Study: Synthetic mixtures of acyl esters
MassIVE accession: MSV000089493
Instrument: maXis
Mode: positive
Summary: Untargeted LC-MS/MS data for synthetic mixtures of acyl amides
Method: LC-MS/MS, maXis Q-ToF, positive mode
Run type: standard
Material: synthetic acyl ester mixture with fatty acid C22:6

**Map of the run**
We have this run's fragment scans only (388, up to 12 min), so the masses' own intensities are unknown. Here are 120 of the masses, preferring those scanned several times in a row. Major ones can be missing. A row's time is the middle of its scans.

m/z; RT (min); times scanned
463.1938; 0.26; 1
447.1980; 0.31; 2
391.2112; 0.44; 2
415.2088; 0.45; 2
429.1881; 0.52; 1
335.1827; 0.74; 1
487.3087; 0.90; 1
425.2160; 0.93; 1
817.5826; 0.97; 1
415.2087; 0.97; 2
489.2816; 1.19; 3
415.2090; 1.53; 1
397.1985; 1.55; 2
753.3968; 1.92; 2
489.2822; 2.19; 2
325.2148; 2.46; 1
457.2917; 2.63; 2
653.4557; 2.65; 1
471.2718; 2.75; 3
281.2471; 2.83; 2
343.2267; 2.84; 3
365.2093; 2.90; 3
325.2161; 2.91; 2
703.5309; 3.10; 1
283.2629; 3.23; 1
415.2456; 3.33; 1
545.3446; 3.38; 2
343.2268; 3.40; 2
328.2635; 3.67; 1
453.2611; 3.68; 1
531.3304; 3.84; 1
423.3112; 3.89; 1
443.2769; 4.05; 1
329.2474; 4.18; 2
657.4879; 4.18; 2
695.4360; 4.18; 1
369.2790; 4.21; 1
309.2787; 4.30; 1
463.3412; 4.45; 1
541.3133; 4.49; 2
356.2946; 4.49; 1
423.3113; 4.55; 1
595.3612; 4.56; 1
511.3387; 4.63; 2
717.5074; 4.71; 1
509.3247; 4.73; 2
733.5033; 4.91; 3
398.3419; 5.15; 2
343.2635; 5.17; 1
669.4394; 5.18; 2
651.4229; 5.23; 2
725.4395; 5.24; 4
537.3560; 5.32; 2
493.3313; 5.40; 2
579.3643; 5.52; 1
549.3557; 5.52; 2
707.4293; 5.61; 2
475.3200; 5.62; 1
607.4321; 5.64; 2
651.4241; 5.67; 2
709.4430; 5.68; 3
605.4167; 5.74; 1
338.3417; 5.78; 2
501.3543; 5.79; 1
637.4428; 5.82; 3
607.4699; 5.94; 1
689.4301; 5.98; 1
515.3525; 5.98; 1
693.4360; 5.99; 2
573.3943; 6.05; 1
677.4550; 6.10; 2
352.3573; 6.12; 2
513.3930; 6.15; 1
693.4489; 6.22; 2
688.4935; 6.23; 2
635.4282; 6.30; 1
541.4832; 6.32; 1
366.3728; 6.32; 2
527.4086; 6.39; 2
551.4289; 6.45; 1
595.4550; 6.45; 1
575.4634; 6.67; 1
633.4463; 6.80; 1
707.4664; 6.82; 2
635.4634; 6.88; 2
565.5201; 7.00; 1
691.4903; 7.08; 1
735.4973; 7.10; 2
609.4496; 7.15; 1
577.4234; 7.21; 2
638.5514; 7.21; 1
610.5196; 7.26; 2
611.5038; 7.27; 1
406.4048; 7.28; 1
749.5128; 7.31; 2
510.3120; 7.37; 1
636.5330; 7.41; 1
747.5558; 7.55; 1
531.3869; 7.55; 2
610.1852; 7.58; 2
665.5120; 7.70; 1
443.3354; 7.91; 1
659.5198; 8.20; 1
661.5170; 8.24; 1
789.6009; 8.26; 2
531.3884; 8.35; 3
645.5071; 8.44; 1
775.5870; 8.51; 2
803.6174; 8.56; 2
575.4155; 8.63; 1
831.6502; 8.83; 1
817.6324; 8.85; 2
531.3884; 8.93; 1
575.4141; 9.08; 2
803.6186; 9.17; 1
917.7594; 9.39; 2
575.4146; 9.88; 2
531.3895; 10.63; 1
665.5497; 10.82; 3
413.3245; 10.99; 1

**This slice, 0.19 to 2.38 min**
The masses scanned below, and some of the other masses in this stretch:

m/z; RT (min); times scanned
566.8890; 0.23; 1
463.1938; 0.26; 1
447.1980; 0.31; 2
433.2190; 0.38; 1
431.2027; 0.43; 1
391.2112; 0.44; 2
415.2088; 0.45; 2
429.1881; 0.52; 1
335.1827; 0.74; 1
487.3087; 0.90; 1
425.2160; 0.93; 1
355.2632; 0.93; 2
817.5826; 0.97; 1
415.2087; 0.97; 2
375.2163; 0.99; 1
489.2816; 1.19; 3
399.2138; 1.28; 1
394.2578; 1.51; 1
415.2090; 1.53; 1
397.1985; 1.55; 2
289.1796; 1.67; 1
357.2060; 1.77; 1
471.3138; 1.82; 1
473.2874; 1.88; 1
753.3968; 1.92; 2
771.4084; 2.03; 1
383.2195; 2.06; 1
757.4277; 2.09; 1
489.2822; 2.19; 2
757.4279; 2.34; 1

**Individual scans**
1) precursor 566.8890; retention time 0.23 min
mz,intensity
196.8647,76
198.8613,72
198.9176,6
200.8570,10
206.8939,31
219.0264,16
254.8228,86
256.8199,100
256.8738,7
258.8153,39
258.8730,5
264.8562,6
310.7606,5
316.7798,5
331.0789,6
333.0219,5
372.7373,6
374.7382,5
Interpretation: Likely salt cluster ion.

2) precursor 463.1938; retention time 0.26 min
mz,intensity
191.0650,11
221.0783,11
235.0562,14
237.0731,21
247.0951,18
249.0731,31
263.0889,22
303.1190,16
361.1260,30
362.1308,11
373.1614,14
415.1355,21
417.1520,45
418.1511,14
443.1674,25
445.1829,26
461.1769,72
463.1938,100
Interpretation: Tentative composition C22H32NaO9+.
Assigned peaks: m/z 221.0783 C10H14NaO4+ | m/z 235.0562 C10H12NaO5+ | m/z 237.0731 C10H14NaO5+ | m/z 247.0951 C14H15O4+ | m/z 249.0731 C11H14NaO5+ | m/z 263.0889 C12H16NaO5+ | m/z 303.1190 C15H20NaO5+ | m/z 361.1260 C19H21O7+ | m/z 417.1520 C20H26NaO8+ (C2H6O lost) | m/z 445.1829 C22H30NaO8+ (H2O lost) | m/z 463.1938 C22H32NaO9+ precursor

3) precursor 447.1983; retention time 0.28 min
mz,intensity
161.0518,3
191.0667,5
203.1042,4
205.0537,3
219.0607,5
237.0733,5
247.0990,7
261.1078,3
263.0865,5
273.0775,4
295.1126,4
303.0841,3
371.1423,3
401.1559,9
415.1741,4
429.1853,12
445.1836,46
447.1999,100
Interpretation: Neutral losses: H2O to 429.1853, C2H6O to 401.1559.

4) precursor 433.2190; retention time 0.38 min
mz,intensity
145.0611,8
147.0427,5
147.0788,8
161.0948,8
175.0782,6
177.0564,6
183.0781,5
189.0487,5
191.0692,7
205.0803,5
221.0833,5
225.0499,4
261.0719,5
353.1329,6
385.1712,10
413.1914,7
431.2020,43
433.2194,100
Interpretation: Tentative composition C22H34NaO7+. Another ion of the same compound would help confirm this.

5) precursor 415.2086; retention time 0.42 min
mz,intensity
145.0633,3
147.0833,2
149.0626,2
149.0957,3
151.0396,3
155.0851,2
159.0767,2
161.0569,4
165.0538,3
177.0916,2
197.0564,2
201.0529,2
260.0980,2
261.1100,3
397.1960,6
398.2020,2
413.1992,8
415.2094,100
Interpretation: Tentative composition C22H32NaO6+.

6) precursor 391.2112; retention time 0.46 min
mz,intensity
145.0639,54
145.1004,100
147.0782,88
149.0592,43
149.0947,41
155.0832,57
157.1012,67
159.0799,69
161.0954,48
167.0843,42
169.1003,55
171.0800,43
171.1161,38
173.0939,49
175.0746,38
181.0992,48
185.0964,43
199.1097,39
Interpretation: Likely formula C22H30O6 ([M+H]+, ion C22H31O6+).
Assigned peaks: m/z 145.0639 C10H9O+ | m/z 149.0592 C9H9O2+ | m/z 149.0947 C10H13O+ | m/z 159.0799 C11H11O+ | m/z 161.0954 C11H13O+ | m/z 167.0843 C13H11+ | m/z 169.1003 C13H13+ | m/z 171.0800 C12H11O+ | m/z 171.1161 C13H15+ | m/z 175.0746 C11H11O2+

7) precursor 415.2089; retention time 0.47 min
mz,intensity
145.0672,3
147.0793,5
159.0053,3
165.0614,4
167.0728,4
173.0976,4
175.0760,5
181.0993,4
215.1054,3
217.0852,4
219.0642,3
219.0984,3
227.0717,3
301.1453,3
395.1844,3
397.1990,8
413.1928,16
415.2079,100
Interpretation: Tentative composition C22H32NaO6+.

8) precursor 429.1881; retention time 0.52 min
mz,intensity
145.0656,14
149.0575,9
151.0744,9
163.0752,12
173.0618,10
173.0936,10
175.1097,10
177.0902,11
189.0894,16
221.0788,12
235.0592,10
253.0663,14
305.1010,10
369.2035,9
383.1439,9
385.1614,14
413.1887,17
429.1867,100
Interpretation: Tentative composition C22H30NaO7+.
Assigned peaks: m/z 149.0575 C7H10NaO2+ | m/z 151.0744 C9H11O2+ | m/z 163.0752 C10H11O2+ | m/z 173.0936 C10H14NaO+ | m/z 177.0902 C11H13O2+ | m/z 189.0894 C12H13O2+ | m/z 235.0592 C12H11O5+ | m/z 253.0663 C10H14NaO6+ | m/z 305.1010 C16H17O6+ | m/z 383.1439 C20H24NaO6+ (C2H6O lost) | m/z 429.1867 C22H30NaO7+ precursor

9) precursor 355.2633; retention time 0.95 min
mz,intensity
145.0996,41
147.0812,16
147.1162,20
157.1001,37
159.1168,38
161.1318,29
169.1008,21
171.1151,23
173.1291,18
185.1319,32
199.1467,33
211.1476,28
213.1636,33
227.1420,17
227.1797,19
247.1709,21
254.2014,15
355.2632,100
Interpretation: Ion formula C24H35O2+; adduct and structure open.
Assigned peaks: m/z 147.1162 C11H15+ | m/z 159.1168 C12H15+ | m/z 161.1318 C12H17+ | m/z 169.1008 C13H13+ | m/z 171.1151 C13H15+ | m/z 185.1319 C14H17+ | m/z 199.1467 C15H19+ | m/z 211.1476 C16H19+ | m/z 213.1636 C16H21+ | m/z 227.1420 C16H19O+ | m/z 254.2014 C19H26+• | m/z 355.2632 C24H35O2+ precursor

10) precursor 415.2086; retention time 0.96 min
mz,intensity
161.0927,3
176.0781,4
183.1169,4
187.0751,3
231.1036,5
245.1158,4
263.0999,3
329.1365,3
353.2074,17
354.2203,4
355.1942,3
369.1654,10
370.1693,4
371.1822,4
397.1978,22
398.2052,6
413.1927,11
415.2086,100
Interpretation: Tentative composition C22H32NaO6+.
Assigned peaks: m/z 161.0927 C9H14NaO+ | m/z 183.1169 C14H15+ | m/z 187.0751 C12H11O2+ | m/z 245.1158 C15H17O3+ | m/z 353.2074 C21H30NaO3+ (CH2O3 lost) | m/z 369.1654 C20H26NaO5+ (C2H6O lost) | m/z 397.1978 C22H30NaO5+ (H2O lost) | m/z 398.2052 C22H31NaO5+• | m/z 415.2086 C22H32NaO6+ precursor

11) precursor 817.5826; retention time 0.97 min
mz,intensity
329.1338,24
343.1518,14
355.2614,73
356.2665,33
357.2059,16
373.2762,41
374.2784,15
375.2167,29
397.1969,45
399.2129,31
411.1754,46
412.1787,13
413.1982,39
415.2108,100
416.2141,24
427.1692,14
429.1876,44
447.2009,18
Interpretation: Ion formula C48H81O10+; adduct and structure open. A better scan would help confirm this.

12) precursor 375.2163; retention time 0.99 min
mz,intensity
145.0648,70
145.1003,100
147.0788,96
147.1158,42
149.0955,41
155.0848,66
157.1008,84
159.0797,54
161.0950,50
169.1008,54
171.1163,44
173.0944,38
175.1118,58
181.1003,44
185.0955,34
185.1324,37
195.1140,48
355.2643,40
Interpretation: Likely formula C22H30O5 ([M+H]+, ion C22H31O5+).
Assigned peaks: m/z 145.0648 C10H9O+ | m/z 147.0788 C10H11O+ | m/z 147.1158 C11H15+ | m/z 149.0955 C10H13O+ | m/z 155.0848 C12H11+ | m/z 159.0797 C11H11O+ | m/z 161.0950 C11H13O+ | m/z 169.1008 C13H13+ | m/z 171.1163 C13H15+ | m/z 173.0944 C12H13O+ | m/z 175.1118 C12H15O+ | m/z 181.1003 C14H13+ | m/z 185.0955 C13H13O+ | m/z 185.1324 C14H17+

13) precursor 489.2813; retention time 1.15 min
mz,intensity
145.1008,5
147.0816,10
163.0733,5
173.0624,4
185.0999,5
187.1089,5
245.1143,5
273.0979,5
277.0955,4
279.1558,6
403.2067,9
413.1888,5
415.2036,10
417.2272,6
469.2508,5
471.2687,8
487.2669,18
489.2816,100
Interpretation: Neutral losses: H2O to 471.2687.

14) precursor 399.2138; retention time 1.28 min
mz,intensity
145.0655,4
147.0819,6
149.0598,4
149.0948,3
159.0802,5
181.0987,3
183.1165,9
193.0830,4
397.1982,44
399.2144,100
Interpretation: Tentative composition C22H32NaO5+.

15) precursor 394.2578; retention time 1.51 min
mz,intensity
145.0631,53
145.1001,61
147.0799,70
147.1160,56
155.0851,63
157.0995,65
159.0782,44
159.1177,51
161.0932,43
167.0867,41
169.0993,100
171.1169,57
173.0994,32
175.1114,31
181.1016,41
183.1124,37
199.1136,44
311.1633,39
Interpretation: Tentative composition C22H36NO5+.

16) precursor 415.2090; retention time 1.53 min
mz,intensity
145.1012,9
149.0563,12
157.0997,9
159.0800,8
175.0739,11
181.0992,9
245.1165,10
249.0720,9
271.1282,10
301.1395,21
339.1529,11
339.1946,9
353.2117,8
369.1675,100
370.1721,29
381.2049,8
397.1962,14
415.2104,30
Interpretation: Tentative composition C22H32NaO6+.

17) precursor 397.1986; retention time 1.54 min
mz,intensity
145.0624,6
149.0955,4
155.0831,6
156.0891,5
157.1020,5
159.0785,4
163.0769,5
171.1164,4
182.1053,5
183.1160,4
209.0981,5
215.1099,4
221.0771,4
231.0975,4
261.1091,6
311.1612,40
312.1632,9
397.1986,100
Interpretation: Small ions: 171.1164 C13H15+, 149.0955 C10H13O+.

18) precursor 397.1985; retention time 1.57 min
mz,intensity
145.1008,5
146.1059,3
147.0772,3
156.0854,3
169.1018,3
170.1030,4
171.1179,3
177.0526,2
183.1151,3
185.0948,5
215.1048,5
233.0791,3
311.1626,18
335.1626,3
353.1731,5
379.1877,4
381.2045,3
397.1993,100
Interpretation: Small ions: 170.1030 C6H12N5O+.

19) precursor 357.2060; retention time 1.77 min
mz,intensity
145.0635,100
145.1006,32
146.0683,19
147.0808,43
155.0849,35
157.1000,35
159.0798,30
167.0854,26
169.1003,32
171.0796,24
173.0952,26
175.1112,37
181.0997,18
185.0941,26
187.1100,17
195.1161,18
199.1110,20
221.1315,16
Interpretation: Likely formula C22H28O4 ([M+H]+, ion C22H29O4+).
Candidates for C22H28O4 [M+H]+, with the chance of each: 46% vamorolone, CC1CC2C3CCC4=CC(=O)C=CC4(C)C3=CCC2(C)C1(O)C(=O)CO | 54% none of these
Assigned peaks: m/z 145.0635 C10H9O+ | m/z 155.0849 C12H11+ | m/z 159.0798 C11H11O+ | m/z 167.0854 C13H11+ | m/z 169.1003 C13H13+ | m/z 171.0796 C12H11O+ | m/z 173.0952 C12H13O+ | m/z 175.1112 C12H15O+ | m/z 181.0997 C14H13+ | m/z 187.1100 C13H15O+ | m/z 195.1161 C15H15+ | m/z 199.1110 C14H15O+ | m/z 221.1315 C17H17+

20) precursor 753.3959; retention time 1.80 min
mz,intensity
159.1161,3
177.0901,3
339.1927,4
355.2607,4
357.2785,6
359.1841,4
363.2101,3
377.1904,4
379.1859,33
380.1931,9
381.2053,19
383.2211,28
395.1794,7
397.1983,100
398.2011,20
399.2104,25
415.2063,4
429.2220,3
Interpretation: Tentative formulas, best first: C41H57N2O11+, score 0.17.

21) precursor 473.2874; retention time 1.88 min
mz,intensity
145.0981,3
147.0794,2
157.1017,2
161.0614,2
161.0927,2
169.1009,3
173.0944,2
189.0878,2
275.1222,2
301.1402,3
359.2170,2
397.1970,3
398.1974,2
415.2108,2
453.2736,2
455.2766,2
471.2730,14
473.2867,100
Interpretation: Tentative composition C26H42NaO6+.

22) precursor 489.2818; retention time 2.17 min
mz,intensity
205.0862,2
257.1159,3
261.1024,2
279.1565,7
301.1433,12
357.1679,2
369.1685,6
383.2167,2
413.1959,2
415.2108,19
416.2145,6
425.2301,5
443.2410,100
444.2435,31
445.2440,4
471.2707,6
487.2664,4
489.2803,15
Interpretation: Tentative composition C26H42NaO7+. A better scan would help confirm this.

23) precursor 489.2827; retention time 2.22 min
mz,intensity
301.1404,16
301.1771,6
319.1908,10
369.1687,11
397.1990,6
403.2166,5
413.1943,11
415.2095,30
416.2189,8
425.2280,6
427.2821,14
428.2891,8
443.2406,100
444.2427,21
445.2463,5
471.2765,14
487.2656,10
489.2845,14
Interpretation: Tentative composition C26H42NaO7+.
Assigned peaks: m/z 301.1404 C16H22NaO4+ | m/z 427.2821 C25H40NaO4+ (CH2O3 lost) | m/z 443.2406 C24H36NaO6+ (C2H6O lost) | m/z 489.2845 C26H42NaO7+ precursor

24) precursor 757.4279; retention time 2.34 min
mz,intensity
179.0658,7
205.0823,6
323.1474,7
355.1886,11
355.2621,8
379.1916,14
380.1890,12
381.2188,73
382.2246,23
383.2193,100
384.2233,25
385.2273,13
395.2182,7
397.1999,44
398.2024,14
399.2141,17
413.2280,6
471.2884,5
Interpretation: Tentative formulas, best first: C41H61N2O11+, score 0.10.

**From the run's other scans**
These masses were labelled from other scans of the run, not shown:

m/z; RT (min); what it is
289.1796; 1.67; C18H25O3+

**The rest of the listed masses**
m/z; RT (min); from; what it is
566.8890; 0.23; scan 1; probably a salt cluster ion
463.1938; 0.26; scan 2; tentatively C22H32NaO9+
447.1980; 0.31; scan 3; unknown
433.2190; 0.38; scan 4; tentatively C22H34NaO7+
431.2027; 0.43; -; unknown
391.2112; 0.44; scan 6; probably C22H30O6 [M+H]+
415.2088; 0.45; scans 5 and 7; tentatively C22H32NaO6+
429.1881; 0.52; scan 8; tentatively C22H30NaO7+
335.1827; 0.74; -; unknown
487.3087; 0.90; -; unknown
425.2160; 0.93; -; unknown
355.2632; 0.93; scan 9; C24H35O2+
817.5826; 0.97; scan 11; probably C48H81O10+
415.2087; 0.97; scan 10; tentatively C22H32NaO6+
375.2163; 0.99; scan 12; probably C22H30O5 [M+H]+
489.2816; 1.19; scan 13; unknown
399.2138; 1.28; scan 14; tentatively C22H32NaO5+
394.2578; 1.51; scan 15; tentatively C22H36NO5+
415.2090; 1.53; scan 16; tentatively C22H32NaO6+
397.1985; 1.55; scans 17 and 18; unknown
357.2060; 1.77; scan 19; probably C22H28O4 [M+H]+
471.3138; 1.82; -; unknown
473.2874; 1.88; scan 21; tentatively C26H42NaO6+
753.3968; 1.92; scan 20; unknown
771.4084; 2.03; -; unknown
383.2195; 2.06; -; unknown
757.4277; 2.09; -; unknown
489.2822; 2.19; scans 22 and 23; tentatively C26H42NaO7+
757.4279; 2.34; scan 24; unknown